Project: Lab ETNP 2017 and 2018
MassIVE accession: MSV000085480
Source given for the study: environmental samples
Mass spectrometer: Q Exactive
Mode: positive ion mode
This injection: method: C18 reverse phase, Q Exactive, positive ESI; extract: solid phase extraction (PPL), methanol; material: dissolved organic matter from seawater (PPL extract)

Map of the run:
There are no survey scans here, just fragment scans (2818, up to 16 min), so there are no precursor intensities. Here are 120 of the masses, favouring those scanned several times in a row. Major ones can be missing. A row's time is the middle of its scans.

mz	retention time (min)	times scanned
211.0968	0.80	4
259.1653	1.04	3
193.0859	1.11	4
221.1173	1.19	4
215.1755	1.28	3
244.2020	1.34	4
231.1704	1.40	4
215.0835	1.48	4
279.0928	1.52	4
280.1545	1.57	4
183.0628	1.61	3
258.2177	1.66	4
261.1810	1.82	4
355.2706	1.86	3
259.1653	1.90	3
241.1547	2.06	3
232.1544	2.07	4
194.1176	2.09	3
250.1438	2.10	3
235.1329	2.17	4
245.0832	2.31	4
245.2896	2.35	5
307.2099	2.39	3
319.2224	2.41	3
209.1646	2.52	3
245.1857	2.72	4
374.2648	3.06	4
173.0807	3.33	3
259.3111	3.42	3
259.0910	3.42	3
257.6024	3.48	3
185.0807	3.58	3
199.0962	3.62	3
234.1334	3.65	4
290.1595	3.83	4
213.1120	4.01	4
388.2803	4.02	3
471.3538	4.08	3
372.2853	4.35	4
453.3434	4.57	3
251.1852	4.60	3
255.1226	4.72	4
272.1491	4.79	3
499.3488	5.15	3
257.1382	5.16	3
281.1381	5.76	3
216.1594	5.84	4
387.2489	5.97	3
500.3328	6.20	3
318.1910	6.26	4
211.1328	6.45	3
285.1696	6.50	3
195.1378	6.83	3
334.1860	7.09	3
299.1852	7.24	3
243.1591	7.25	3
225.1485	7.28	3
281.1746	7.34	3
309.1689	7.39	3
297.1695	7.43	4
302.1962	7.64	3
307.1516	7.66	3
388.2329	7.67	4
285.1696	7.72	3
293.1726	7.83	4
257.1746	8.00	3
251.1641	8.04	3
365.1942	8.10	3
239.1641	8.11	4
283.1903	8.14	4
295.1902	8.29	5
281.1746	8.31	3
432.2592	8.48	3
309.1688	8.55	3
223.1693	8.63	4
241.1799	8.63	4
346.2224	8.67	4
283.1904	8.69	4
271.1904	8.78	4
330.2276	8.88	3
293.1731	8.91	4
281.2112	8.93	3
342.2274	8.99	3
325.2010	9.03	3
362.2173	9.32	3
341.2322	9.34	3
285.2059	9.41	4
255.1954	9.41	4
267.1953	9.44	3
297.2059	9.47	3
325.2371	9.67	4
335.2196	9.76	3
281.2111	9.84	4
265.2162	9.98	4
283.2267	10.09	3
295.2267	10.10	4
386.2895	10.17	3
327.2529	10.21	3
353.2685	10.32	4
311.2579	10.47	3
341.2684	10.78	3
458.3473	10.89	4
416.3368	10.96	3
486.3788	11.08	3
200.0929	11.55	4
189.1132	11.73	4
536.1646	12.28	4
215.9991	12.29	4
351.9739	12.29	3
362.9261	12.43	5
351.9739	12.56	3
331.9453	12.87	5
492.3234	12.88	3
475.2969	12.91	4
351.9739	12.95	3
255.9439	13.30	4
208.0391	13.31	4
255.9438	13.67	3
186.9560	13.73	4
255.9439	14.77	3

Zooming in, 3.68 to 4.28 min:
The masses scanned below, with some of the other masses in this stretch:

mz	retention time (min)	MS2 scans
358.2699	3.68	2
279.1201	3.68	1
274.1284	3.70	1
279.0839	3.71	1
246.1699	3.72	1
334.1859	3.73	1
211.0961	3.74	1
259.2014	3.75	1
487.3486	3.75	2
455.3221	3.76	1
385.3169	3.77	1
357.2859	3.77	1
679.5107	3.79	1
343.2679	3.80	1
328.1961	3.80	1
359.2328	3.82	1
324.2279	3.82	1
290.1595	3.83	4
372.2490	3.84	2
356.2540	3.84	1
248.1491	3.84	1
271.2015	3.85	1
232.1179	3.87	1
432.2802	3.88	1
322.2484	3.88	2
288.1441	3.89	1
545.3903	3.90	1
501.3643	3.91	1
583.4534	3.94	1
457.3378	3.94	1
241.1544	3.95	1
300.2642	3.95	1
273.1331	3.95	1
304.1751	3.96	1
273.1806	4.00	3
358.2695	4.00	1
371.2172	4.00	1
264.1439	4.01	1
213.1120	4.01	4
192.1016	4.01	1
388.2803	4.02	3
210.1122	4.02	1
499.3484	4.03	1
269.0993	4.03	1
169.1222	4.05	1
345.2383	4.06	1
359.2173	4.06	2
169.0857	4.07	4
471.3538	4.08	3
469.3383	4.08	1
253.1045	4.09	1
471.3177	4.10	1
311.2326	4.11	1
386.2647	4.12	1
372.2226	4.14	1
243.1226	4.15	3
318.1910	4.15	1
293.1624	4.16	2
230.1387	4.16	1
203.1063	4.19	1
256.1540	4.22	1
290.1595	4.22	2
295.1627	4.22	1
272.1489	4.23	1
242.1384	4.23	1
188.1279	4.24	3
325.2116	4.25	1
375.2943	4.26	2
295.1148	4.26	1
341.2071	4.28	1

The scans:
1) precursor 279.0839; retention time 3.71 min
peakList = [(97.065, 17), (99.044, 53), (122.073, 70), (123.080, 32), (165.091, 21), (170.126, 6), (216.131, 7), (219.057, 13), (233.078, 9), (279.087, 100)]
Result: Precursor loses CH2O2 to 233.078. Small ions: 165.091 C10H13O2+, 99.044 C5H7O2+, 97.065 C6H9O+. Candidate ion formulas, none certain: C12H16NaO6+ 0.31. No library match.

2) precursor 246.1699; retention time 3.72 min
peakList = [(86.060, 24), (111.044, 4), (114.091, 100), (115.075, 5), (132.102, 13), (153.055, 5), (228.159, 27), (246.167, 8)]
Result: Composition C12H24NO4+; not identified further. (p = 1.00).
Peak assignments:
- m/z 246.167 C12H24NO4+ precursor
- m/z 228.159 C12H22NO3+
- m/z 132.102 C6H14NO2+
- m/z 115.075 C6H11O2+
- m/z 114.091 C6H12NO+
- m/z 111.044 C6H7O2+
- m/z 86.060 C4H8NO+

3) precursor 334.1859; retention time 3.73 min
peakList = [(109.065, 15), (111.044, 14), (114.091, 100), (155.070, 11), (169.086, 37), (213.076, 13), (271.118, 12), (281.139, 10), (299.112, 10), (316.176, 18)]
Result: Composition C15H28NO7+; not identified further. (p = 0.95).
Peak assignments:
- m/z 281.139 C15H21O5+
- m/z 271.118 C13H19O6+
- m/z 169.086 C9H13O3+
- m/z 155.070 C8H11O3+
- m/z 114.091 C6H12NO+
- m/z 111.044 C6H7O2+
- m/z 109.065 C7H9O+

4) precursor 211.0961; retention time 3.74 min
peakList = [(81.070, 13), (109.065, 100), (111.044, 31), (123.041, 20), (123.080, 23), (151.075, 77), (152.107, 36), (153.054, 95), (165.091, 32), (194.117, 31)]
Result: Likely formula C11H14O4 ([M+H]+, ion C11H15O4+). (p = 0.95).
Peak assignments:
- m/z 165.091 C10H13O2+
- m/z 153.054 C8H9O3+
- m/z 151.075 C9H11O2+
- m/z 111.044 C6H7O2+
- m/z 109.065 C7H9O+
- m/z 81.070 C6H9+

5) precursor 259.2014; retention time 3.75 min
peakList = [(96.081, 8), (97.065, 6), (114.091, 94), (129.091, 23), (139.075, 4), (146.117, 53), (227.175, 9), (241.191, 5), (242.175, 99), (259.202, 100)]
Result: Likely formula C13H26N2O3 ([M+H]+, ion C13H27N2O3+). (p = 0.97). Class: Fatty Acyls.
Possible structures for C13H26N2O3 [M+H]+ (probability):
- 0.14 methyl 6-(6-aminohexanoylamino)hexanoate, COC(=O)CCCCCNC(=O)CCCCCN (in silico)
- 0.86 something else
Peak assignments:
- m/z 259.202 C13H27N2O3+ precursor
- m/z 242.175 C13H24NO3+
- m/z 241.191 C13H25N2O2+
- m/z 227.175 C12H23N2O2+
- m/z 146.117 C7H16NO2+
- m/z 139.075 C8H11O2+
- m/z 129.091 C7H13O2+
- m/z 114.091 C6H12NO+
- m/z 97.065 C6H9O+
- m/z 96.081 C6H10N+

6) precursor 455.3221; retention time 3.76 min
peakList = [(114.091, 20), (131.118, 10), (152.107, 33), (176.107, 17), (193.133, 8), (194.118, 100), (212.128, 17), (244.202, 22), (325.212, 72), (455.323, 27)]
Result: Formula C23H42N4O5 ([M+H]+), rings plus double bonds: 5. No structure assigned.
Peak assignments:
- m/z 455.323 C23H43N4O5+ precursor
- m/z 325.212 C17H29N2O4+
- m/z 244.202 C12H26N3O2+
- m/z 212.128 C11H18NO3+
- m/z 194.118 C11H16NO2+
- m/z 193.133 C11H17N2O+
- m/z 176.107 C11H14NO+
- m/z 152.107 C9H14NO+
- m/z 131.118 C6H15N2O+
- m/z 114.091 C6H12NO+

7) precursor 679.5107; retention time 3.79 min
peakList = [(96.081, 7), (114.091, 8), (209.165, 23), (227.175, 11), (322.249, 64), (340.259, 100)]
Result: Tentative composition C36H67N6O6+. (p = 0.81).
Peak assignments:
- m/z 340.259 C18H34N3O3+
- m/z 322.249 C18H32N3O2+
- m/z 227.175 C12H23N2O2+
- m/z 209.165 C12H21N2O+
- m/z 114.091 C6H12NO+
- m/z 96.081 C6H10N+

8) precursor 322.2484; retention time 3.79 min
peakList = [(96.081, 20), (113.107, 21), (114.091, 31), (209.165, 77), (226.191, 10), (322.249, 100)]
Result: Tentative composition C18H32N3O2+. (p = 0.83).
Peak assignments:
- m/z 322.249 C18H32N3O2+ precursor
- m/z 226.191 C12H24N3O+
- m/z 209.165 C12H21N2O+
- m/z 114.091 C6H12NO+
- m/z 113.107 C6H13N2+
- m/z 96.081 C6H10N+

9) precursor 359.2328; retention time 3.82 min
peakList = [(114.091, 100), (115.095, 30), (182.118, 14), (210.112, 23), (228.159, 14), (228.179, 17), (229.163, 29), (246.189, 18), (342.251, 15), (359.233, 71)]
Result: Small ions: 114.091 C6H12NO+. Candidate ion formulas, none certain: C21H31N2O3+ 0.13. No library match.

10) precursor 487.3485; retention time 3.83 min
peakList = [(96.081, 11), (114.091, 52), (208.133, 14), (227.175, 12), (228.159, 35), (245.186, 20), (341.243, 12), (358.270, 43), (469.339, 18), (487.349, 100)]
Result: Likely formula C24H46N4O6 ([M+H]+, ion C24H47N4O6+). (p = 0.90).
Peak assignments:
- m/z 487.349 C24H47N4O6+ precursor
- m/z 469.339 C24H45N4O5+
- m/z 358.270 C18H36N3O4+
- m/z 341.243 C18H33N2O4+
- m/z 245.186 C12H25N2O3+
- m/z 228.159 C12H22NO3+
- m/z 227.175 C12H23N2O2+
- m/z 208.133 C12H18NO2+
- m/z 114.091 C6H12NO+
- m/z 96.081 C6H10N+

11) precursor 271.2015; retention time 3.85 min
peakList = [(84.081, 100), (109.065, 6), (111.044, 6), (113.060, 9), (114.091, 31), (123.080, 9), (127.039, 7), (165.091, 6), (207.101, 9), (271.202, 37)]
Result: Tentative composition C14H27N2O3+. Another ion of the same compound would help confirm this. (p = 0.84).
Peak assignments:
- m/z 271.202 C14H27N2O3+ precursor
- m/z 127.039 C6H7O3+
- m/z 114.091 C6H12NO+
- m/z 113.060 C6H9O2+
- m/z 111.044 C6H7O2+
- m/z 109.065 C7H9O+
- m/z 84.081 C5H10N+

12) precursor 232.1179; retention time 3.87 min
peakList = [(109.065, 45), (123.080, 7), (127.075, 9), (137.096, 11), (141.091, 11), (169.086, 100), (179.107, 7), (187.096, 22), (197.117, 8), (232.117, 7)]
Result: Likely formula C10H14O5 ([M+NH4]+, ion C10H18NO5+). This scan alone may not settle the call. (p = 0.90).
Peak assignments:
- m/z 232.117 C10H18NO5+ precursor
- m/z 187.096 C9H15O4+
- m/z 169.086 C9H13O3+
- m/z 141.091 C8H13O2+
- m/z 127.075 C7H11O2+
- m/z 109.065 C7H9O+

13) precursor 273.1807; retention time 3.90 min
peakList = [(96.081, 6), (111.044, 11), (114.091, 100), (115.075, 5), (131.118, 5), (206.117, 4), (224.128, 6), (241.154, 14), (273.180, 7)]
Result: Likely formula C13H24N2O4 ([M+H]+, ion C13H25N2O4+). (p = 0.99). Class: Fatty Acyls.
Possible structures for C13H24N2O4 [M+H]+ (probability):
- 0.07 NC(=O)CCCCCNC(=O)CCCCCC(=O)O (in silico)
- 0.05 COC(=O)CCCCC(=O)NCCCCCC(N)=O (in silico)
- 0.88 something else
Peak assignments:
- m/z 273.180 C13H25N2O4+ precursor
- m/z 241.154 C12H21N2O3+
- m/z 224.128 C12H18NO3+
- m/z 206.117 C12H16NO2+
- m/z 131.118 C6H15N2O+
- m/z 115.075 C6H11O2+
- m/z 114.091 C6H12NO+
- m/z 111.044 C6H7O2+
- m/z 96.081 C6H10N+

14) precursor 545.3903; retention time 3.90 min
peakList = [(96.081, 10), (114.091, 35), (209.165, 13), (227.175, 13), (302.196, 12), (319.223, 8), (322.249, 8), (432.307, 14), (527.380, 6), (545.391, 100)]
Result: Likely formula C27H52N4O7 ([M+H]+, ion C27H53N4O7+). (p = 1.00). Class: Fatty Acyls.
Peak assignments:
- m/z 545.391 C27H53N4O7+ precursor
- m/z 527.380 C27H51N4O6+
- m/z 432.307 C21H42N3O6+
- m/z 322.249 C18H32N3O2+
- m/z 319.223 C15H31N2O5+
- m/z 302.196 C15H28NO5+
- m/z 227.175 C12H23N2O2+
- m/z 209.165 C12H21N2O+
- m/z 114.091 C6H12NO+
- m/z 96.081 C6H10N+

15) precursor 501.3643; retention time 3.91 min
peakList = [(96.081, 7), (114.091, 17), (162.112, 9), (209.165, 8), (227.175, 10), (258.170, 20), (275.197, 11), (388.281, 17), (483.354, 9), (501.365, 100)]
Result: Likely formula C25H48N4O6 ([M+H]+, ion C25H49N4O6+). (p = 0.99).
Peak assignments:
- m/z 501.365 C25H49N4O6+ precursor
- m/z 483.354 C25H47N4O5+
- m/z 388.281 C19H38N3O5+
- m/z 275.197 C13H27N2O4+
- m/z 258.170 C13H24NO4+
- m/z 227.175 C12H23N2O2+
- m/z 209.165 C12H21N2O+
- m/z 162.112 C7H16NO3+
- m/z 114.091 C6H12NO+
- m/z 96.081 C6H10N+

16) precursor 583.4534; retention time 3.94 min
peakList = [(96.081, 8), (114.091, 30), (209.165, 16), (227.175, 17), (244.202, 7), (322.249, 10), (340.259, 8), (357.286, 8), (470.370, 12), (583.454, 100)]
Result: Likely formula C30H58N6O5 ([M+H]+, ion C30H59N6O5+). (p = 0.72).
Peak assignments:
- m/z 583.454 C30H59N6O5+ precursor
- m/z 470.370 C24H48N5O4+
- m/z 357.286 C18H37N4O3+
- m/z 340.259 C18H34N3O3+
- m/z 322.249 C18H32N3O2+
- m/z 244.202 C12H26N3O2+
- m/z 227.175 C12H23N2O2+
- m/z 209.165 C12H21N2O+
- m/z 114.091 C6H12NO+
- m/z 96.081 C6H10N+

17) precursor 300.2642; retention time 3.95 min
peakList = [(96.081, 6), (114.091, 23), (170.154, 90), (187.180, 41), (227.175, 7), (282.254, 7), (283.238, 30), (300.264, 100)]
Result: Likely formula C16H33N3O2 ([M+H]+, ion C16H34N3O2+). (p = 0.99).
Peak assignments:
- m/z 300.264 C16H34N3O2+ precursor
- m/z 283.238 C16H31N2O2+
- m/z 282.254 C16H32N3O+
- m/z 227.175 C12H23N2O2+
- m/z 187.180 C10H23N2O+
- m/z 170.154 C10H20NO+
- m/z 114.091 C6H12NO+
- m/z 96.081 C6H10N+

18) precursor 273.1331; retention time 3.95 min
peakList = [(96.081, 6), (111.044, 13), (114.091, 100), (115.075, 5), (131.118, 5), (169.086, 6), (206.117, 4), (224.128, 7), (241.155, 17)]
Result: Composition C13H21O6+; not identified further. This scan alone may not settle the call. Much of the strong signal is not assigned to this ion.

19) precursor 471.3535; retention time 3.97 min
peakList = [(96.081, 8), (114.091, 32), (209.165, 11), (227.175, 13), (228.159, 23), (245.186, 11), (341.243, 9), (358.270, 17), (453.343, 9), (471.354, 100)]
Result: Likely NCCCCCC(=O)NCCCCCC(=O)NCCCCCC(=O)NCCCCCC(=O)O (C24H46N4O5, [M+H]+). (p = 0.77). Class: Fatty Acyls.
Possible structures for C24H46N4O5 [M+H]+ (probability):
- 0.77 NCCCCCC(=O)NCCCCCC(=O)NCCCCCC(=O)NCCCCCC(=O)O
- 0.23 something else
Peak assignments:
- m/z 471.354 C24H47N4O5+ precursor
- m/z 453.343 C24H45N4O4+
- m/z 358.270 C18H36N3O4+ from *NCCCCCC(=O)NCCCCCC(=O)NCCCCCC(=O)O
- m/z 341.243 C18H33N2O4+ from *CCCCCC(=O)NCCCCCC(=O)NCCCCCC(=O)O
- m/z 245.186 C12H25N2O3+ from *NCCCCCC(=O)NCCCCCC(=O)O
- m/z 228.159 C12H22NO3+ from *CCCCCC(=O)NCCCCCC(=O)O
- m/z 227.175 C12H23N2O2+ from *C(=O)CCCCCNC(=O)CCCCCN
- m/z 209.165 C12H21N2O+
- m/z 114.091 C6H12NO+ from *C(=O)CCCCCN
- m/z 96.081 C6H10N+

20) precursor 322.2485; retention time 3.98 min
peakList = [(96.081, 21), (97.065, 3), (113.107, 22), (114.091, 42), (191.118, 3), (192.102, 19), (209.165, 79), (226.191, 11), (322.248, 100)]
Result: Tentative composition C18H32N3O2+. (p = 0.83).
Peak assignments:
- m/z 322.248 C18H32N3O2+ precursor
- m/z 226.191 C12H24N3O+
- m/z 209.165 C12H21N2O+
- m/z 192.102 C11H14NO2+
- m/z 191.118 C11H15N2O+
- m/z 114.091 C6H12NO+
- m/z 113.107 C6H13N2+
- m/z 97.065 C6H9O+
- m/z 96.081 C6H10N+

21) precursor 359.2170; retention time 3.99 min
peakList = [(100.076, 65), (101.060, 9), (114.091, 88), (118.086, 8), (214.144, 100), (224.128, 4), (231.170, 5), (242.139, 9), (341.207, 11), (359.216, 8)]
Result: Likely formula C17H30N2O6 ([M+H]+, ion C17H31N2O6+). (p = 1.00). Class: Carboxylic acids and derivatives.
Possible structures for C17H30N2O6 [M+H]+ (probability):
- 0.17 O=C(O)CCCCNC(=O)CCCCCNC(=O)CCCCC(=O)O (in silico)
- 0.83 something else
Peak assignments:
- m/z 359.216 C17H31N2O6+ precursor
- m/z 341.207 C17H29N2O5+
- m/z 242.139 C12H20NO4+
- m/z 231.170 C11H23N2O3+
- m/z 224.128 C12H18NO3+
- m/z 214.144 C11H20NO3+
- m/z 118.086 C5H12NO2+
- m/z 114.091 C6H12NO+
- m/z 101.060 C5H9O2+
- m/z 100.076 C5H10NO+

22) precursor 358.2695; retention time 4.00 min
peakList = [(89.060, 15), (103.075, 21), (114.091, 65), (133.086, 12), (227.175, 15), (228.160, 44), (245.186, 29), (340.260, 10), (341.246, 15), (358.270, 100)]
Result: Composition C18H36N3O4+; not identified further. (p = 1.00).
Peak assignments:
- m/z 358.270 C18H36N3O4+ precursor
- m/z 340.260 C18H34N3O3+
- m/z 245.186 C12H25N2O3+
- m/z 228.160 C12H22NO3+
- m/z 227.175 C12H23N2O2+
- m/z 114.091 C6H12NO+
- m/z 103.075 C5H11O2+

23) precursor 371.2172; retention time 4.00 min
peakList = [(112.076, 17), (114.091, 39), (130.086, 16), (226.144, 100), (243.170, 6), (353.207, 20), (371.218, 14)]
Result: Composition C18H31N2O6+; not identified further. (p = 0.99).
Peak assignments:
- m/z 371.218 C18H31N2O6+ precursor
- m/z 353.207 C18H29N2O5+
- m/z 243.170 C12H23N2O3+
- m/z 226.144 C12H20NO3+
- m/z 130.086 C6H12NO2+
- m/z 114.091 C6H12NO+
- m/z 112.076 C6H10NO+

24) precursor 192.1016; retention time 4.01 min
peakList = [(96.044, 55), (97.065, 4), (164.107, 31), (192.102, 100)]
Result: Composition C11H14NO2+; not identified further. (p = 0.99).
Peak assignments:
- m/z 192.102 C11H14NO2+ precursor
- m/z 164.107 C10H14NO+
- m/z 97.065 C6H9O+
- m/z 96.044 C5H6NO+

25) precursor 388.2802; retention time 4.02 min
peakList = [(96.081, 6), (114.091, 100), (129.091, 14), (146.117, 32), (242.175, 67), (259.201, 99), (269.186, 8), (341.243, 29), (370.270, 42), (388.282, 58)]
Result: Likely formula C19H37N3O5 ([M+H]+, ion C19H38N3O5+). (p = 0.97).
Peak assignments:
- m/z 388.282 C19H38N3O5+ precursor
- m/z 370.270 C19H36N3O4+
- m/z 341.243 C18H33N2O4+
- m/z 269.186 C14H25N2O3+
- m/z 259.201 C13H27N2O3+
- m/z 242.175 C13H24NO3+
- m/z 146.117 C7H16NO2+
- m/z 129.091 C7H13O2+
- m/z 114.091 C6H12NO+
- m/z 96.081 C6H10N+

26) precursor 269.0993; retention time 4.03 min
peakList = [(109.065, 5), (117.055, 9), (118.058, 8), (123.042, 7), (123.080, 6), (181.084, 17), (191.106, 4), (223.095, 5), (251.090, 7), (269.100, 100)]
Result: Likely formula C11H18O6 ([M+Na]+, ion C11H18NaO6+). Another ion of the same compound would help confirm this. (p = 0.92).
Peak assignments:
- m/z 269.100 C11H18NaO6+ precursor
- m/z 251.090 C11H16NaO5+
- m/z 223.095 C10H16NaO4+
- m/z 181.084 C8H14NaO3+
- m/z 123.042 C5H8NaO2+
- m/z 117.055 C5H9O3+
- m/z 109.065 C7H9O+

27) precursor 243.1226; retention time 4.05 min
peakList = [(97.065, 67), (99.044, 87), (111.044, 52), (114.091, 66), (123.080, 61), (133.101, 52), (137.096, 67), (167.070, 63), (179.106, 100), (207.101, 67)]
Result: Likely formula C12H18O5 ([M+H]+, ion C12H19O5+). (p = 0.82).
Peak assignments:
- m/z 207.101 C12H15O3+
- m/z 179.106 C11H15O2+
- m/z 167.070 C9H11O3+
- m/z 133.101 C10H13+
- m/z 111.044 C6H7O2+
- m/z 99.044 C5H7O2+
- m/z 97.065 C6H9O+

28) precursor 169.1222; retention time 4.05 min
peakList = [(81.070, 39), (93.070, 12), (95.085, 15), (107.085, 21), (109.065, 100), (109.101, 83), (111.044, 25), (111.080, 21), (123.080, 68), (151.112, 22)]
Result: Composition C10H17O2+; not identified further. (p = 1.00).
Peak assignments:
- m/z 151.112 C10H15O+
- m/z 111.080 C7H11O+
- m/z 111.044 C6H7O2+
- m/z 109.101 C8H13+
- m/z 109.065 C7H9O+
- m/z 107.085 C8H11+
- m/z 95.085 C7H11+
- m/z 93.070 C7H9+
- m/z 81.070 C6H9+

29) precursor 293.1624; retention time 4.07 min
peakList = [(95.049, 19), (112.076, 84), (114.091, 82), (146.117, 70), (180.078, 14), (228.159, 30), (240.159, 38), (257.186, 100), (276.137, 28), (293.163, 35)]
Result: Tentative composition C13H26ClN2O3+. (p = 0.57).
Peak assignments:
- m/z 293.163 C13H26ClN2O3+ precursor
- m/z 276.137 C13H23ClNO3+
- m/z 257.186 C13H25N2O3+
- m/z 228.159 C12H22NO3+
- m/z 180.078 C7H15ClNO2+
- m/z 146.117 C7H16NO2+
- m/z 114.091 C6H12NO+
- m/z 112.076 C6H10NO+
- m/z 95.049 C6H7O+

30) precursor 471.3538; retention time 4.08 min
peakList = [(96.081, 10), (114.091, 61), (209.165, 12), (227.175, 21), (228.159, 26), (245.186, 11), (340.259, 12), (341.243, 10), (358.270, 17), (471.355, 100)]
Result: Likely NCCCCCC(=O)NCCCCCC(=O)NCCCCCC(=O)NCCCCCC(=O)O (C24H46N4O5, [M+H]+). (p = 0.77). Class: Fatty Acyls.
Possible structures for C24H46N4O5 [M+H]+ (probability):
- 0.77 NCCCCCC(=O)NCCCCCC(=O)NCCCCCC(=O)NCCCCCC(=O)O
- 0.23 something else
Peak assignments:
- m/z 471.355 C24H47N4O5+ precursor
- m/z 358.270 C18H36N3O4+ from *NCCCCCC(=O)NCCCCCC(=O)NCCCCCC(=O)O
- m/z 341.243 C18H33N2O4+ from *CCCCCC(=O)NCCCCCC(=O)NCCCCCC(=O)O
- m/z 340.259 C18H34N3O3+ from *C(=O)CCCCCNC(=O)CCCCCNC(=O)CCCCCN
- m/z 245.186 C12H25N2O3+ from *NCCCCCC(=O)NCCCCCC(=O)O
- m/z 228.159 C12H22NO3+ from *CCCCCC(=O)NCCCCCC(=O)O
- m/z 227.175 C12H23N2O2+ from *C(=O)CCCCCNC(=O)CCCCCN
- m/z 209.165 C12H21N2O+
- m/z 114.091 C6H12NO+ from *C(=O)CCCCCN
- m/z 96.081 C6H10N+

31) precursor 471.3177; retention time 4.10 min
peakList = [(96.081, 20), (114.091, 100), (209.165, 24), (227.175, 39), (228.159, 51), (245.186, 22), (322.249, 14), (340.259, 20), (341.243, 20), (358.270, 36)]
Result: Likely formula C23H42N4O6 ([M+H]+, ion C23H43N4O6+). (p = 0.87). Class: Fatty Acyls.
Possible structures for C23H42N4O6 [M+H]+ (probability):
- 0.10 NC(=O)CCCCCNC(=O)CCCCCNC(=O)CCCCCNC(=O)CCCC(=O)O (in silico)
- 0.90 something else
Peak assignments:
- m/z 358.270 C18H36N3O4+
- m/z 341.243 C18H33N2O4+
- m/z 340.259 C18H34N3O3+
- m/z 322.249 C18H32N3O2+
- m/z 245.186 C12H25N2O3+
- m/z 228.159 C12H22NO3+
- m/z 227.175 C12H23N2O2+
- m/z 209.165 C12H21N2O+
- m/z 114.091 C6H12NO+
- m/z 96.081 C6H10N+

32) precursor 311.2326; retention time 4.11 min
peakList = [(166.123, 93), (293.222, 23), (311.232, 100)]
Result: Composition C17H31N2O3+; not identified further. (p = 0.99).
Peak assignments:
- m/z 311.232 C17H31N2O3+ precursor
- m/z 293.222 C17H29N2O2+
- m/z 166.123 C10H16NO+

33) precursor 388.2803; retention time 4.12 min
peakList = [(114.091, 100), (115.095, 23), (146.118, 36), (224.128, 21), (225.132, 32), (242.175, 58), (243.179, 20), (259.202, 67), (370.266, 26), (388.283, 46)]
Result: Likely formula C19H37N3O5 ([M+H]+, ion C19H38N3O5+). This scan alone may not settle the call. (p = 0.92).
Peak assignments:
- m/z 388.283 C19H38N3O5+ precursor
- m/z 259.202 C13H27N2O3+
- m/z 242.175 C13H24NO3+
- m/z 146.118 C7H16NO2+
- m/z 114.091 C6H12NO+

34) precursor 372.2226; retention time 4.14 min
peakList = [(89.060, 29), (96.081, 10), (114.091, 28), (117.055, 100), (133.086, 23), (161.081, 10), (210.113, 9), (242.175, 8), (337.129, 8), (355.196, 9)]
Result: Composition C15H34NO9+; not identified further. (p = 1.00). Class: Carboxylic acids and derivatives.
Peak assignments:
- m/z 355.196 C15H31O9+
- m/z 242.175 C13H24NO3+
- m/z 161.081 C7H13O4+
- m/z 133.086 C6H13O3+
- m/z 117.055 C5H9O3+
- m/z 89.060 C4H9O2+

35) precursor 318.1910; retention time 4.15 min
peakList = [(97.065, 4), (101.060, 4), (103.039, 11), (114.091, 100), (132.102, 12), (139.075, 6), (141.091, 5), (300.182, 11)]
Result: Likely formula C15H27NO6 ([M+H]+, ion C15H28NO6+). (p = 0.83).
Peak assignments:
- m/z 141.091 C8H13O2+
- m/z 139.075 C8H11O2+
- m/z 132.102 C6H14NO2+
- m/z 114.091 C6H12NO+
- m/z 103.039 C4H7O3+
- m/z 101.060 C5H9O2+
- m/z 97.065 C6H9O+

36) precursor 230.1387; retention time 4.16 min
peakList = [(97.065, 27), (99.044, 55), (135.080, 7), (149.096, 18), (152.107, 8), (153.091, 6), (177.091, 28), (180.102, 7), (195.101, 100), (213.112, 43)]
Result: Composition C11H20NO4+; not identified further. (p = 1.00). Class: Lactones.
Peak assignments:
- m/z 213.112 C11H17O4+
- m/z 195.101 C11H15O3+
- m/z 180.102 C10H14NO2+
- m/z 177.091 C11H13O2+
- m/z 153.091 C9H13O2+
- m/z 152.107 C9H14NO+
- m/z 149.096 C10H13O+
- m/z 135.080 C9H11O+
- m/z 99.044 C5H7O2+
- m/z 97.065 C6H9O+

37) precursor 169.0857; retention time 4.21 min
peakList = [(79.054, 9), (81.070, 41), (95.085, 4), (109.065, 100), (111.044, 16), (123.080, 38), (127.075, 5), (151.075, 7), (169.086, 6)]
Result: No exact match. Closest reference: Vanylglycol, COc1cc(C(O)CO)ccc1O ([M+H-H2O]+ 167.0703), shifted by +2.0157 (+H2). That gives C9H13O3+. The scaffold is a hypothesis.
Peak assignments:
- m/z 169.086 C9H13O3+ precursor
- m/z 151.075 C9H11O2+
- m/z 127.075 C7H11O2+
- m/z 111.044 C6H7O2+
- m/z 109.065 C7H9O+
- m/z 81.070 C6H9+
- m/z 79.054 C6H7+

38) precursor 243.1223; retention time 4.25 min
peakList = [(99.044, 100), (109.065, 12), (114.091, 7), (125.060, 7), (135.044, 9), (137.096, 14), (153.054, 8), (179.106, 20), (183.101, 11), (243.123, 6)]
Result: Likely formula C12H18O5 ([M+H]+, ion C12H19O5+). (p = 0.94).
Peak assignments:
- m/z 243.123 C12H19O5+ precursor
- m/z 183.101 C10H15O3+
- m/z 179.106 C11H15O2+
- m/z 153.054 C8H9O3+
- m/z 125.060 C7H9O2+
- m/z 109.065 C7H9O+
- m/z 99.044 C5H7O2+

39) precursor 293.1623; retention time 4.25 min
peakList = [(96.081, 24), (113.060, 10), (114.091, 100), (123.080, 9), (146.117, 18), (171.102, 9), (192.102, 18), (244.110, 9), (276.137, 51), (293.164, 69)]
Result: Precursor loses NH3 to 276.137. Small ions: 146.117 C7H16NO2+, 114.091 C6H12NO+, 113.060 C6H9O2+, 96.081 C6H10N+. Candidate ion formulas, none certain: C13H26ClN2O3+ 0.11. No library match.

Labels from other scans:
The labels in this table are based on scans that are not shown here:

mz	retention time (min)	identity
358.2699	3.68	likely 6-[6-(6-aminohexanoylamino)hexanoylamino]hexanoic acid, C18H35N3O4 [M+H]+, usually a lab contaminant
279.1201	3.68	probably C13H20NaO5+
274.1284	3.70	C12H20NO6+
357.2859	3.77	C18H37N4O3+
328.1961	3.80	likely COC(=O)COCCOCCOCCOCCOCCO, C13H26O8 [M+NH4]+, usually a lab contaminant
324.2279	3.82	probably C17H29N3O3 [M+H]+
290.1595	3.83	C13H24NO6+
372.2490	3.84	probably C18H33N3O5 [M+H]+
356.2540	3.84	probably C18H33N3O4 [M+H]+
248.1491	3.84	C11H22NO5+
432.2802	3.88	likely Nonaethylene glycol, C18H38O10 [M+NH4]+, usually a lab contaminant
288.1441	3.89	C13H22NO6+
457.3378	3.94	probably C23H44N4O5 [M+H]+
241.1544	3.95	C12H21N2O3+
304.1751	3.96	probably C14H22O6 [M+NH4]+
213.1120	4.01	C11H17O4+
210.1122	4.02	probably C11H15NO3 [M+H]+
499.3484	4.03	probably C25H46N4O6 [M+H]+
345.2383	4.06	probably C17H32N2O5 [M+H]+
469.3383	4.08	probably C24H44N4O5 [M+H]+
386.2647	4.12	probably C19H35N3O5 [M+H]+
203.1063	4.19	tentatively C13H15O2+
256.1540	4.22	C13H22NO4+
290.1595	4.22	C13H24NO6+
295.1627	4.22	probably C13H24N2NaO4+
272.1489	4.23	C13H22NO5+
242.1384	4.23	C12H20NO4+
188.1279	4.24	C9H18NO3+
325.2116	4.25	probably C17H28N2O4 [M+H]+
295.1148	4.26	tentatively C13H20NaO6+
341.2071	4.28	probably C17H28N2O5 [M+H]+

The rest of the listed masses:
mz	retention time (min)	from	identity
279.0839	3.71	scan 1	unassigned
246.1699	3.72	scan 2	C12H24NO4+
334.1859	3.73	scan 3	C15H28NO7+
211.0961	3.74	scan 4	probably C11H14O4 [M+H]+
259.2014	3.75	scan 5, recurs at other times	probably C13H26N2O3 [M+H]+ (perhaps background, or a peak's tail)
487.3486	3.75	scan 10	probably C24H46N4O6 [M+H]+
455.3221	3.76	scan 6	probably C23H42N4O5 [M+H]+
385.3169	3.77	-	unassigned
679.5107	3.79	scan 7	tentatively C36H67N6O6+
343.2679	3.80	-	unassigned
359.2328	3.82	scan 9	unassigned
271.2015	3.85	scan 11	tentatively C14H27N2O3+
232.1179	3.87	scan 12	probably C10H14O5 [M+NH4]+
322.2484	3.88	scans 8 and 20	tentatively C18H32N3O2+
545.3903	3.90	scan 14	probably C27H52N4O7 [M+H]+
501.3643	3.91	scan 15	probably C25H48N4O6 [M+H]+
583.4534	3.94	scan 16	probably C30H58N6O5 [M+H]+
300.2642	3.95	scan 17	probably C16H33N3O2 [M+H]+
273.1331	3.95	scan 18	probably C13H21O6+ (the spectrum may be mixed)
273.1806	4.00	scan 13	probably C13H24N2O4 [M+H]+
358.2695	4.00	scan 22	C18H36N3O4+
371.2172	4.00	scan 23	C18H31N2O6+
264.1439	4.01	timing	probably [M+NH4]+ of the molecule that gives 269.0993 (C11H18O6)
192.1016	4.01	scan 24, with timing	probably [M+H-H2O]+ of the molecule that gives 210.1122 (C11H15NO3)
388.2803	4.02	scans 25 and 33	probably C19H37N3O5 [M+H]+
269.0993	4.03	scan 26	probably C11H18O6 [M+Na]+
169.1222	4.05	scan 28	C10H17O2+
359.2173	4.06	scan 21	probably C17H30N2O6 [M+H]+
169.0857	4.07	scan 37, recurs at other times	C9H13O3+ (perhaps background, or a peak's tail)
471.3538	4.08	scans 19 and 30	likely NCCCCCC(=O)NCCCCCC(=O)NCCCCCC(=O)NCCCCCC(=O)O, C24H46N4O5 [M+H]+, usually a lab contaminant
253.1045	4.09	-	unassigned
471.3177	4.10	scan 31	probably C23H42N4O6 [M+H]+
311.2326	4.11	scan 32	C17H31N2O3+
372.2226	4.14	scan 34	C15H34NO9+
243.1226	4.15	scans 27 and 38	probably C12H18O5 [M+H]+
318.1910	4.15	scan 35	probably C15H27NO6 [M+H]+
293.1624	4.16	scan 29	tentatively C13H26ClN2O3+
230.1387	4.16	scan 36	C11H20NO4+
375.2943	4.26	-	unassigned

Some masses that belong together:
- At 4.02 min, 2 masses probably come from one molecule, C11H15NO3: 210.1122 [M+H]+ and 192.1016 [M+H-H2O]+.
- At 4.03 min, 2 masses probably come from one molecule, C11H18O6: 269.0993 [M+Na]+ and 264.1439 [M+NH4]+.